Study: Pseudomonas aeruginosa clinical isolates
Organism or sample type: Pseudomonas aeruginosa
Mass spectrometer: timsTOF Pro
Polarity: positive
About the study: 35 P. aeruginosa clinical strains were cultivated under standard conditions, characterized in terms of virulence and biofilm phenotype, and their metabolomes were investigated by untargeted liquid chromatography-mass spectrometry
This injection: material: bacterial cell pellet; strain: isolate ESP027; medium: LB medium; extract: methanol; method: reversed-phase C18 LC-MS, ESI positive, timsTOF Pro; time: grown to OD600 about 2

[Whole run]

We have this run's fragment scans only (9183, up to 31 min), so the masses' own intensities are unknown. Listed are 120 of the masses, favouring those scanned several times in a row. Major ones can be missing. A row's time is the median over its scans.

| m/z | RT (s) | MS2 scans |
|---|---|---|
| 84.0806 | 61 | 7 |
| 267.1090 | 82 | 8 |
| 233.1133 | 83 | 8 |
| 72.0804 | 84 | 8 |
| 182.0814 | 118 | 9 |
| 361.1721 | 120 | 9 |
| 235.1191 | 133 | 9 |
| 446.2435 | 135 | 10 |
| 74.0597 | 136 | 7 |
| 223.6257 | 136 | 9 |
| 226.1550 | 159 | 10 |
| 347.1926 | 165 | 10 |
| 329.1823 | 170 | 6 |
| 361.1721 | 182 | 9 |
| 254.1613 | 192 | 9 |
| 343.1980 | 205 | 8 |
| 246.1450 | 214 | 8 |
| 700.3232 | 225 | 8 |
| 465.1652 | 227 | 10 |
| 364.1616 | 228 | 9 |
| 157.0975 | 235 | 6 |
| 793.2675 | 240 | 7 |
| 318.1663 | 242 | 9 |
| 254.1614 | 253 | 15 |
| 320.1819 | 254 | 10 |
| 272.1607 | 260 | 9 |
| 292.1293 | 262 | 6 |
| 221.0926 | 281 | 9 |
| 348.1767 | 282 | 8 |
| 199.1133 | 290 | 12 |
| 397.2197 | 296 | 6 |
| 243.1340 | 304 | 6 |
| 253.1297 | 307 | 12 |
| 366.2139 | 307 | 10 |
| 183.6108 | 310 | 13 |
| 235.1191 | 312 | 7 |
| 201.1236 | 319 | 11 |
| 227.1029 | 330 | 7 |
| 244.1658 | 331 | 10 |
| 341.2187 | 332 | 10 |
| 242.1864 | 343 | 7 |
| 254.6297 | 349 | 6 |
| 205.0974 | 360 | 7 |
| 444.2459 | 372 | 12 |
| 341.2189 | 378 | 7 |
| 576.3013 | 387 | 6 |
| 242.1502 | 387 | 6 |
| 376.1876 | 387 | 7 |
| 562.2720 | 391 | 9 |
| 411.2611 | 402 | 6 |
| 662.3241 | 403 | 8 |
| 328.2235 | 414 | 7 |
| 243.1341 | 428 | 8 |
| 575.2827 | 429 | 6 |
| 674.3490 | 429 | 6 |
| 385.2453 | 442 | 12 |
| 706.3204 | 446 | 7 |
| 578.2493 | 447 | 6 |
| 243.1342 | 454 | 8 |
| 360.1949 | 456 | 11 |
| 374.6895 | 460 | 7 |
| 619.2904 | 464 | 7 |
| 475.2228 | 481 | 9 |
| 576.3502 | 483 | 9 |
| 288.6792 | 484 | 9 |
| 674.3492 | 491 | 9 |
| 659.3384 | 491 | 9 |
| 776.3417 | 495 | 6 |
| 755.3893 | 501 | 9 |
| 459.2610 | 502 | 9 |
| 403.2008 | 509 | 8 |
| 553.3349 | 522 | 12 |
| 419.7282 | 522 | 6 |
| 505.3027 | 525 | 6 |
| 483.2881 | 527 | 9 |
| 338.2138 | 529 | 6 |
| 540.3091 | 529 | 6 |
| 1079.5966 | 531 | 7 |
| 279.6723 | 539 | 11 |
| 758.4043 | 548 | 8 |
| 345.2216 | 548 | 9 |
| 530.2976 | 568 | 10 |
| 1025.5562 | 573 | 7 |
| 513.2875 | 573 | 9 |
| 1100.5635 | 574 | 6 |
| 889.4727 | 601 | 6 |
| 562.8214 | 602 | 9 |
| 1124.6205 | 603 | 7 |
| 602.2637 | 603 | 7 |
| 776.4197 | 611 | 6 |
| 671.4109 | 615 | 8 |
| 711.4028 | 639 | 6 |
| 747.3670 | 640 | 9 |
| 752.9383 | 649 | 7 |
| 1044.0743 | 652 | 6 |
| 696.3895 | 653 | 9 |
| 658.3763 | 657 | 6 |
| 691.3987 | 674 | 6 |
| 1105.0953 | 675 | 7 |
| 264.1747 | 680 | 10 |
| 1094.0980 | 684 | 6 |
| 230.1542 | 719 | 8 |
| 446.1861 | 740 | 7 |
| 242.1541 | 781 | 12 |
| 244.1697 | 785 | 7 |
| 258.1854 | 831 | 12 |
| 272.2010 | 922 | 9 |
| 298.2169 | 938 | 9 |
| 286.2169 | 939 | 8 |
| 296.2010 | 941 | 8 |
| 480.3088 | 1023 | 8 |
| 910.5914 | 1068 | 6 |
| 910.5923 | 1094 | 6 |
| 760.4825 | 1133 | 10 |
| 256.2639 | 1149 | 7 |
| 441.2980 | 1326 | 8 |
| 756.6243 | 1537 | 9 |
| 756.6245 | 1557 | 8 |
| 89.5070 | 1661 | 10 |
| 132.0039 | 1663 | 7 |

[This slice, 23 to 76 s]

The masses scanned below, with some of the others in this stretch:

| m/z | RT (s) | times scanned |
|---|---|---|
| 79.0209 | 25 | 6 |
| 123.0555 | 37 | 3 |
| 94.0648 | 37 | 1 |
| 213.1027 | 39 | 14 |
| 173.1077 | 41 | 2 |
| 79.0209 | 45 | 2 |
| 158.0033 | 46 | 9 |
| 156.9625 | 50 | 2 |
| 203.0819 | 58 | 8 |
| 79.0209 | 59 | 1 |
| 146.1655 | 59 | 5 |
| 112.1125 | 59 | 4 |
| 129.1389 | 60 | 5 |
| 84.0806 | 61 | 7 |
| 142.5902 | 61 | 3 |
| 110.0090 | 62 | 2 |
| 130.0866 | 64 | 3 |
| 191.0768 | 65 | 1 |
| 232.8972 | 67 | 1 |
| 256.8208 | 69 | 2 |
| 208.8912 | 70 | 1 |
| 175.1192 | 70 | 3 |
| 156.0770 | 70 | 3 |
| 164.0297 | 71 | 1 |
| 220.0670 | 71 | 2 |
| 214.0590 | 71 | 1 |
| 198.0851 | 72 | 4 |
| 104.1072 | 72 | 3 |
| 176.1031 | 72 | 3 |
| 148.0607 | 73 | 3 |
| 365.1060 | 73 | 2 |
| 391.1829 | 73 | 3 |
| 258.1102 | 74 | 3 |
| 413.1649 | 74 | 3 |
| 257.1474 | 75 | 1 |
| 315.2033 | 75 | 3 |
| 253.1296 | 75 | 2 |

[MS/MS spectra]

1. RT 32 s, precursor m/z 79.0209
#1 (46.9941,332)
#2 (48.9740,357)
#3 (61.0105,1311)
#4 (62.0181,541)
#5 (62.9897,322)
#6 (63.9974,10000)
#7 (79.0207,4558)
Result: Neutral losses: H2O to 61.0105. Likely Dimethyl sulfoxide, C[S+](C)[O-] (C2H6OS, [M+H]+).
Structure candidates for C2H6OS [M+H]+, most likely first: Dimethyl sulfoxide, C[S+](C)[O-] 78%; not listed 22%

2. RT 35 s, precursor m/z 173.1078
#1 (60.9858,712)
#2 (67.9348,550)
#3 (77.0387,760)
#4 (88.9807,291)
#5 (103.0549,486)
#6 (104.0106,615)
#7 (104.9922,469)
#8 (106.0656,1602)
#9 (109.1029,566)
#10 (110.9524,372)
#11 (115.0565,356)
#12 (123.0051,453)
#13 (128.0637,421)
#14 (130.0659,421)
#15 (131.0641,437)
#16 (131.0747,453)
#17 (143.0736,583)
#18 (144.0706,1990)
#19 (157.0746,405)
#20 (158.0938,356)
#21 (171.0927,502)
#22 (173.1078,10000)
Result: The ion is C11H13N2+. A better scan would help confirm this.

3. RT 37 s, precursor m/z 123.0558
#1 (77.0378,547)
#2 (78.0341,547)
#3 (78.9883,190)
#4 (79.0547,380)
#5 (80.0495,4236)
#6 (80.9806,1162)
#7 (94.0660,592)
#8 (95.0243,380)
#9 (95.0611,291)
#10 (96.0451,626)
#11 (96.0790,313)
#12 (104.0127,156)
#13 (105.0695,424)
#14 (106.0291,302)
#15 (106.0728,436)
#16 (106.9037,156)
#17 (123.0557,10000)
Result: Neutral losses: HCN to 96.0451, HNCO to 80.0495, CH3NO to 78.0341. Likely Nicotinamide, NC(=O)c1cccnc1 (C6H6N2O, [M+H]+). A better scan would help confirm this.
Structure candidates for C6H6N2O [M+H]+, most likely first: Nicotinamide, NC(=O)c1cccnc1 73%; 4H-pyridine-4-carboxamide, NC(=O)C1C=C=NC=C1 9%; not listed 18%

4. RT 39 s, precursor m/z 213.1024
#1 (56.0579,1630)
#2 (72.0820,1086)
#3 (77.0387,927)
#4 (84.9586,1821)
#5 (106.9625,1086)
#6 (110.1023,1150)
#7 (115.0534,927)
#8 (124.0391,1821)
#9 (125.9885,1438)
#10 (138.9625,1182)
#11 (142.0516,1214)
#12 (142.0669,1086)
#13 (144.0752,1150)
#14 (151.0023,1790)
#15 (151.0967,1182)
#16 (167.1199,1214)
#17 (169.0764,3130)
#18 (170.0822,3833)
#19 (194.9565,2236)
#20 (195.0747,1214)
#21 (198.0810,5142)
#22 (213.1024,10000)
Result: Ion C13H13N2O+, likely [M+H]+ of C13H12N2O; structure open. Much of the strong signal is not assigned to this ion.

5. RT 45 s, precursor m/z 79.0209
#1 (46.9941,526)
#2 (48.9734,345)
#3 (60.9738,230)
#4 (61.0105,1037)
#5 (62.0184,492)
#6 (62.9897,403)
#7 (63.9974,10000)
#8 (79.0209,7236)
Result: Neutral losses: H2O to 61.0105. Likely Dimethyl sulfoxide, C[S+](C)[O-] (C2H6OS, [M+H]+).
Structure candidates for C2H6OS [M+H]+, most likely first: Dimethyl sulfoxide, C[S+](C)[O-] 78%; not listed 22%

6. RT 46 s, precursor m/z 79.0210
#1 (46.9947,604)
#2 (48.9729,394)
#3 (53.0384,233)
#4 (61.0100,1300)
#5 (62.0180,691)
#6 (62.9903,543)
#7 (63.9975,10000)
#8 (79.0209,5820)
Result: Neutral losses: H2O to 61.0100. Likely Dimethyl sulfoxide, C[S+](C)[O-] (C2H6OS, [M+H]+).
Structure candidates for C2H6OS [M+H]+, most likely first: Dimethyl sulfoxide, C[S+](C)[O-] 78%; not listed 22%

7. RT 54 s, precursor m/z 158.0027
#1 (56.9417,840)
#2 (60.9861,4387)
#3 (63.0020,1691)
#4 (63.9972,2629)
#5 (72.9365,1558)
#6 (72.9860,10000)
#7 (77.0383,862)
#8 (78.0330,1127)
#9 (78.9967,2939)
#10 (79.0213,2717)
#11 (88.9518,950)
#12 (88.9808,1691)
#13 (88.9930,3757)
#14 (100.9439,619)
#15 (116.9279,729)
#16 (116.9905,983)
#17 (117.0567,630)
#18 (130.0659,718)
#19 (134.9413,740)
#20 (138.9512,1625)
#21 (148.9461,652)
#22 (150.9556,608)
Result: Likely inorganic or metal-containing ion. A better scan would help confirm this.

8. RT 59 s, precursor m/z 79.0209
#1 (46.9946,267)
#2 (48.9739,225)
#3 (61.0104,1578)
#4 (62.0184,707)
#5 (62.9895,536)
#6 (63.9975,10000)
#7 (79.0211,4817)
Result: Neutral losses: H2O to 61.0104. Peaks explained: 62.9895 CH3OS+, 61.0104 C2H5S+. Likely Dimethyl sulfoxide, C[S+](C)[O-] (C2H6OS, [M+H]+).
Structure candidates for C2H6OS [M+H]+, most likely first: Dimethyl sulfoxide, C[S+](C)[O-] 78%; not listed 22%

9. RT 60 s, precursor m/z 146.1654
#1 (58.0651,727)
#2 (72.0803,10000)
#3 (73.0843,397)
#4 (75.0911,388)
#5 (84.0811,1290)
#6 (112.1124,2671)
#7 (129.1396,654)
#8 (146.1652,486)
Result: Neutral losses: H3N (ammonia) to 129.1396. Putatively spermidine (C7H19N3, [M+H]+): C(CN)CNCCCCN. Belongs to Organic nitrogen compounds / Organonitrogen compounds.

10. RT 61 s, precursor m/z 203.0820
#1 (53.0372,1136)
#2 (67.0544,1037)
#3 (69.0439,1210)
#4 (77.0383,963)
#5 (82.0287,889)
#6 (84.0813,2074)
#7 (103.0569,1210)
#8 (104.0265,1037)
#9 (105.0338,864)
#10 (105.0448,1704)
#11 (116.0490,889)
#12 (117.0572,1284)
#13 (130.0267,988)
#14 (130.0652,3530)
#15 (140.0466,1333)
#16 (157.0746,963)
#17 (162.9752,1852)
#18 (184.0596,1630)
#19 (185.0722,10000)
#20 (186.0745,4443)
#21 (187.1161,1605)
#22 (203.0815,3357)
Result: Neutral losses: H2O to 185.0722. Fragment formulas: 185.0722 C11H9N2O+, 130.0652 C9H8N+. Tentatively Vasicinone, O=c1c2ccccc2nc2n1CCC2O (C11H10N2O2, [M+H]+).
Structure candidates for C11H10N2O2 [M+H]+, most likely first: Vasicinone, O=c1c2ccccc2nc2n1CCC2O 58%; not listed 42%

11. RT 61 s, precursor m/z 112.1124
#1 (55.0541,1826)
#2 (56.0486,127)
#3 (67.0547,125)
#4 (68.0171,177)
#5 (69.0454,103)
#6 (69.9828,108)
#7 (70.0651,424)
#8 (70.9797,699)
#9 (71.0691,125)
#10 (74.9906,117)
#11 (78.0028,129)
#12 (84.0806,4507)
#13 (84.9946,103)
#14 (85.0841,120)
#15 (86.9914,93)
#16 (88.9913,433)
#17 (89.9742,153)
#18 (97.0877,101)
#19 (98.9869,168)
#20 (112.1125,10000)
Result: Neutral losses: C2H4 to 84.0806. The ion is C7H14N+. A better scan would help confirm this.

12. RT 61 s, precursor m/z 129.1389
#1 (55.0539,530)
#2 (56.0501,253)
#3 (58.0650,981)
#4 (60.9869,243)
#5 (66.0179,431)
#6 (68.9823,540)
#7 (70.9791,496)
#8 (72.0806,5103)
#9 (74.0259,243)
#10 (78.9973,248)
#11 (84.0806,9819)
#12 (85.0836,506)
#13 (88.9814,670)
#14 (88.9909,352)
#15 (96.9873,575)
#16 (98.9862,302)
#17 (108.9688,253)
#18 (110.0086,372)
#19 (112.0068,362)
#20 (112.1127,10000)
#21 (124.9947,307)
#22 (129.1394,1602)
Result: Comes out with scan 9, and together they fit one molecule, C7H19N3, as [M+H]+ there and [M+H-NH3]+ here. That would make the ion C7H17N2+.
Structure candidates for C7H16N2 [M+H]+, most likely first: 3-pyrrolidin-1-ylpropan-1-amine, NCCCN1CCCC1 22%; not listed 78%

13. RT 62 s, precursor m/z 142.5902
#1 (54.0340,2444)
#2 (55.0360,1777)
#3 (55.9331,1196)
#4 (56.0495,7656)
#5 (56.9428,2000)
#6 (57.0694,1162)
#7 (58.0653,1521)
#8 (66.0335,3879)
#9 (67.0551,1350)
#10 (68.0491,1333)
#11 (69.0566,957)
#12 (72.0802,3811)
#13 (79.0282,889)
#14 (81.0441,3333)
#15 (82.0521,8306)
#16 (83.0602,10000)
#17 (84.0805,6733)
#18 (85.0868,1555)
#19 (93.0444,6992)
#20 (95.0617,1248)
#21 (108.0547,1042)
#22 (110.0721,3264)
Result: Unassigned.

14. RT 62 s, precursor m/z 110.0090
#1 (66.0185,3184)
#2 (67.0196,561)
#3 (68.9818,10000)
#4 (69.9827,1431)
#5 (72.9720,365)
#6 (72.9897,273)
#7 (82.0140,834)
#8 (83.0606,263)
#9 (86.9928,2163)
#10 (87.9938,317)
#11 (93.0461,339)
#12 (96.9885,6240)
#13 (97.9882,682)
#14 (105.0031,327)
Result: Reads as magnesium adduct ion (MgC3H4NO2+).

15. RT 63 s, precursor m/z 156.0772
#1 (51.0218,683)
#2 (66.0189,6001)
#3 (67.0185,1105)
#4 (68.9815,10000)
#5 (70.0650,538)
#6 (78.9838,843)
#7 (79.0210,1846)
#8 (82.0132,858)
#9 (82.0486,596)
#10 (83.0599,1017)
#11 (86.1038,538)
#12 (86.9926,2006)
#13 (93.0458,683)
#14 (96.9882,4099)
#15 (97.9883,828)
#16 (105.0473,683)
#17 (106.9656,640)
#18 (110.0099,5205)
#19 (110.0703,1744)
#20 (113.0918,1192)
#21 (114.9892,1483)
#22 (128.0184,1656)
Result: The ion is C6H10N3O2+. A better scan would help confirm this. Much of the strong signal is not assigned to this ion.

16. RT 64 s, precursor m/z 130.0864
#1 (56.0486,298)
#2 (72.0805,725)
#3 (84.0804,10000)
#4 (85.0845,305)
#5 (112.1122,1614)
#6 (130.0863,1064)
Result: Peaks explained: 84.0804 C5H10N+, 72.0805 C4H10N+. Ion C6H12NO2+, likely [M+H]+ of C6H11NO2; structure open. Likely class: Carboxylic acids and derivatives.
Structure candidates for C6H11NO2 [M+H]+, most likely first: Pipecolic acid, O=C(O)C1CCCCN1 28%; not listed 72%

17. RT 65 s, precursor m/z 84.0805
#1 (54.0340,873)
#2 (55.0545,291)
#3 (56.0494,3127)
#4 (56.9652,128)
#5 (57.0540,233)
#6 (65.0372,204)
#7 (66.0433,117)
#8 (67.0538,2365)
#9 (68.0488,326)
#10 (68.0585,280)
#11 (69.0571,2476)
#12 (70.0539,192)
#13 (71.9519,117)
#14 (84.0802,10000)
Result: Neutral losses: NH3 to 67.0538, C2H4 to 56.0494. Ion C5H10N+, likely [M+H]+ of C5H9N; structure open. A better scan would help confirm this.
Structure candidates for C5H9N [M+H]+, most likely first: Pentanenitrile, CCCCC#N 19%; 1-Piperideine, C1=NCCCC1 9%; 2,3-dimethylcycloprop-2-en-1-amine, CC1=C(C)C1N 3%; not listed 69%

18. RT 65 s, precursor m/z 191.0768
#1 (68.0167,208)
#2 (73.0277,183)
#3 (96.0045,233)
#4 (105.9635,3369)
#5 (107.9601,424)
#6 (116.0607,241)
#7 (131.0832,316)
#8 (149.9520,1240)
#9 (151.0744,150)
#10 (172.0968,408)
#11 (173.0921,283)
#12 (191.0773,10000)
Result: Unknown.

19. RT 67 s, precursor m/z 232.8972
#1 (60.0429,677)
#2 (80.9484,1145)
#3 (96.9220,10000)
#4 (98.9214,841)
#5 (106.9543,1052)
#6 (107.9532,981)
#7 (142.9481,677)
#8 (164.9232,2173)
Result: Likely inorganic or metal-containing ion.

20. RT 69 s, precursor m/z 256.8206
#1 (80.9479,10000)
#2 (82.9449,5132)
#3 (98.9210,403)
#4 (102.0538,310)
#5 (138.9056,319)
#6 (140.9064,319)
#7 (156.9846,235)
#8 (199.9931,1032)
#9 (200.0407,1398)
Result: Likely inorganic or metal-containing ion.

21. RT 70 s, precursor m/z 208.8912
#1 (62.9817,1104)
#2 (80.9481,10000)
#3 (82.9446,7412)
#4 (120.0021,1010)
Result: Likely inorganic or metal-containing ion.

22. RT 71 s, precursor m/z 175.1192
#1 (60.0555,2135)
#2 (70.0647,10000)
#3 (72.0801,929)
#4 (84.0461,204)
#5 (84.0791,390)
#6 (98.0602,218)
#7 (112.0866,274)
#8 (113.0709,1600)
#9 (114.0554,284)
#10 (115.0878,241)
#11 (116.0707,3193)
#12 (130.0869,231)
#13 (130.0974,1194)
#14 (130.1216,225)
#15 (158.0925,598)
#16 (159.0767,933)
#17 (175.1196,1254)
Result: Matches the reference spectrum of Arginine. Formula C6H14N4O2, ion [M+H]+, structure N=C(N)NCCCC(N)C(=O)O. Isomers are not excluded. (Organic acids and derivatives > Carboxylic acids and derivatives)

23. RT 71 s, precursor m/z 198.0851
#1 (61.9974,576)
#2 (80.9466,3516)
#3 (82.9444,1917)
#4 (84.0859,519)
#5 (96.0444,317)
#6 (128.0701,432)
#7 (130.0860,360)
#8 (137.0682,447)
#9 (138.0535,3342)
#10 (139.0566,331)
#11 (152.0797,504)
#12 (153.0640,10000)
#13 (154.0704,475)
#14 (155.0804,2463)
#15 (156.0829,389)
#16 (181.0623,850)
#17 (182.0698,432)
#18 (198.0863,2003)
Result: Fragments: 153.0640 C5H10N2NaO2+, 138.0535 C5H9NNaO2+. Best structure, with high confidence: Citrulline, NC(=O)NCCCC(N)C(=O)O (C6H13N3O3, [M+Na]+). Likely class: Carboxylic acids and derivatives.
Structure candidates for C6H13N3O3 [M+Na]+, most likely first: Citrulline, NC(=O)NCCCC(N)C(=O)O 92%; not listed 8%

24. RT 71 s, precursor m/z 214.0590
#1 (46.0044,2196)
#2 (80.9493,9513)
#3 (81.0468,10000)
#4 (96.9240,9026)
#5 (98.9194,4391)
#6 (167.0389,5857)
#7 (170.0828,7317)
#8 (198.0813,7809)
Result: Comes out with scan 23, and the two masses fit one molecule, C6H13N3O3, as [M+Na]+ there and [M+K]+ here. The ion is then C6H13KN3O3+.

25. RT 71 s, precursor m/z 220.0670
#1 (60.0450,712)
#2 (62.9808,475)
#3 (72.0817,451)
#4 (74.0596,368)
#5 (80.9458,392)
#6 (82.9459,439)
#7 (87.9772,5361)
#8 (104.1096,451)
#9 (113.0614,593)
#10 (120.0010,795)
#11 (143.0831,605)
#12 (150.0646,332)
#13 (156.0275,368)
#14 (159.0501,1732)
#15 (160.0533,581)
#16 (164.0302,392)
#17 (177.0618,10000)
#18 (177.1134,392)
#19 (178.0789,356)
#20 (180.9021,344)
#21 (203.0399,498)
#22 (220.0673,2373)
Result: Elutes with scan 23, and together they fit one molecule, C6H13N3O3, as [M+Na]+ there and [M+2Na-H]+ here. Without that clue: Neutral losses: HNCO to 177.0618.

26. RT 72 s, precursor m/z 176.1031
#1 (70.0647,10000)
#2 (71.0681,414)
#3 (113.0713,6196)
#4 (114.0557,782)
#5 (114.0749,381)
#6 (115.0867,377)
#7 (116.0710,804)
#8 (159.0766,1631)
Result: Elutes with scan 23, and together they fit one molecule, C6H13N3O3, as [M+Na]+ there and [M+H]+ here. Fragment formulas: 113.0713 C5H9N2O+, 70.0647 C4H8N+. Citrulline, C6H13N3O3, [M+H]+, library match (level 2). SMILES NC(=O)NCCCC(N)C(=O)O

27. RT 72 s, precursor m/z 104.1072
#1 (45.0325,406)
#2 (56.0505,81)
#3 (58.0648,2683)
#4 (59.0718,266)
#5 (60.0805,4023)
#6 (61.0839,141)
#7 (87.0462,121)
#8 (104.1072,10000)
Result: The ion is C5H14NO+. Likely class: Organonitrogen compounds. May be an in-source fragment.

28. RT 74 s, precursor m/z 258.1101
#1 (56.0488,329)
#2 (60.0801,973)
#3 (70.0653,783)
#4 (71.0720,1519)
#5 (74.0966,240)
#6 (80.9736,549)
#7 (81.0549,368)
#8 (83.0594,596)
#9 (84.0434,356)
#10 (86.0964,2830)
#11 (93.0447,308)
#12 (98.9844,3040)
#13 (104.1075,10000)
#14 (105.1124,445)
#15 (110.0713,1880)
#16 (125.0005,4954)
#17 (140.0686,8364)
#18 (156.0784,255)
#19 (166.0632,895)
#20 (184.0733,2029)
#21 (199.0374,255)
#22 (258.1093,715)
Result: The ion is C8H21NO6P+.

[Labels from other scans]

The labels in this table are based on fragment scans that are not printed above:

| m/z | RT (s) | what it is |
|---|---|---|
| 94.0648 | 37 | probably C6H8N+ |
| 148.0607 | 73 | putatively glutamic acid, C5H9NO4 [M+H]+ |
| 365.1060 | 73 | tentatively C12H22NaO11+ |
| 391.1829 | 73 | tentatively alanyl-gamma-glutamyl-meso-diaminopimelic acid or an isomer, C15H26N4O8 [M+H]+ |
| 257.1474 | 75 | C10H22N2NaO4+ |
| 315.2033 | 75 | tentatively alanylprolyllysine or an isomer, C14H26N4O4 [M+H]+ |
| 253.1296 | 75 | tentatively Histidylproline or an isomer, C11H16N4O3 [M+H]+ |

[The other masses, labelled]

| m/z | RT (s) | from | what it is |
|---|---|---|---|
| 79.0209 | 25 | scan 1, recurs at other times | likely Dimethyl sulfoxide, C2H6OS [M+H]+, usually a lab contaminant (perhaps background, or a peak's tail) |
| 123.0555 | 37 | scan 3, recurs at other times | likely Nicotinamide, C6H6N2O [M+H]+ (perhaps background, or a peak's tail) |
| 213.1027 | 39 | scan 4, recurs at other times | probably C13H12N2O [M+H]+ (the spectrum may be mixed) (perhaps background, or a peak's tail) |
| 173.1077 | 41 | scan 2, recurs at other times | probably C11H13N2+ (perhaps background, or a peak's tail) |
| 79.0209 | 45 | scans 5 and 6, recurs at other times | likely Dimethyl sulfoxide, C2H6OS [M+H]+, usually a lab contaminant (perhaps background, or a peak's tail) |
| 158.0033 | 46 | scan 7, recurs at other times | probably an inorganic or metal-containing ion (perhaps background, or a peak's tail) |
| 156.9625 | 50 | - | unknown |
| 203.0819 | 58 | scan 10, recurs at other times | tentatively Vasicinone, C11H10N2O2 [M+H]+ (perhaps background, or a peak's tail) |
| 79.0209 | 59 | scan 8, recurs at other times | likely Dimethyl sulfoxide, C2H6OS [M+H]+, usually a lab contaminant (perhaps background, or a peak's tail) |
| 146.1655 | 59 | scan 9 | putatively spermidine, C7H19N3 [M+H]+ |
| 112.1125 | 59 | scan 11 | probably C7H14N+ |
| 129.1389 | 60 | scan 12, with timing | probably [M+H-NH3]+ of the molecule that gives 146.1655 (putatively spermidine) |
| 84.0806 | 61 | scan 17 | probably C5H9N [M+H]+ |
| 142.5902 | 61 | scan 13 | unknown |
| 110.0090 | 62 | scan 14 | probably a magnesium adduct ion |
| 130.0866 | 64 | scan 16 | probably C6H11NO2 [M+H]+ |
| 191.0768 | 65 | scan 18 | unknown |
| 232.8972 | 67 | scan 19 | probably an inorganic or metal-containing ion |
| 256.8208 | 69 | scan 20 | probably an inorganic or metal-containing ion |
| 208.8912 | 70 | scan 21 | probably an inorganic or metal-containing ion |
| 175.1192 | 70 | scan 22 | putatively Arginine, C6H14N4O2 [M+H]+ |
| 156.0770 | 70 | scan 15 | probably C6H10N3O2+ (the spectrum may be mixed) |
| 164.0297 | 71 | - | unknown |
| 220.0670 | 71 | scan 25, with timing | probably [M+2Na-H]+ of the molecule that gives 176.1031 (putatively Citrulline) |
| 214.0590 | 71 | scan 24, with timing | probably [M+K]+ of the molecule that gives 176.1031 (putatively Citrulline) |
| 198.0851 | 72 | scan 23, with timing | probably [M+Na]+ of the molecule that gives 176.1031 (putatively Citrulline) |
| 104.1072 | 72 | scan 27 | C5H14NO+ |
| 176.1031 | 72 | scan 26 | putatively Citrulline, C6H13N3O3 [M+H]+ |
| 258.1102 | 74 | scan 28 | C8H21NO6P+ |
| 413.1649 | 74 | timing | probably [M+Na]+ of the molecule that gives 391.1829 (C15H26N4O8) |

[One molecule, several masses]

- At 59 s, 2 masses probably come from one molecule, putatively spermidine (C7H19N3): 146.1655 [M+H]+ and 129.1389 [M+H-NH3]+.
- At 72 s, 4 masses probably come from one molecule, putatively Citrulline (C6H13N3O3): 176.1031 [M+H]+, 198.0851 [M+Na]+, 214.0590 [M+K]+ and 220.0670 [M+2Na-H]+.
- At 73 s, 2 masses probably come from one molecule, tentatively alanyl-gamma-glutamyl-meso-diaminopimelic acid or an isomer (C15H26N4O8): 391.1829 [M+H]+ and 413.1649 [M+Na]+.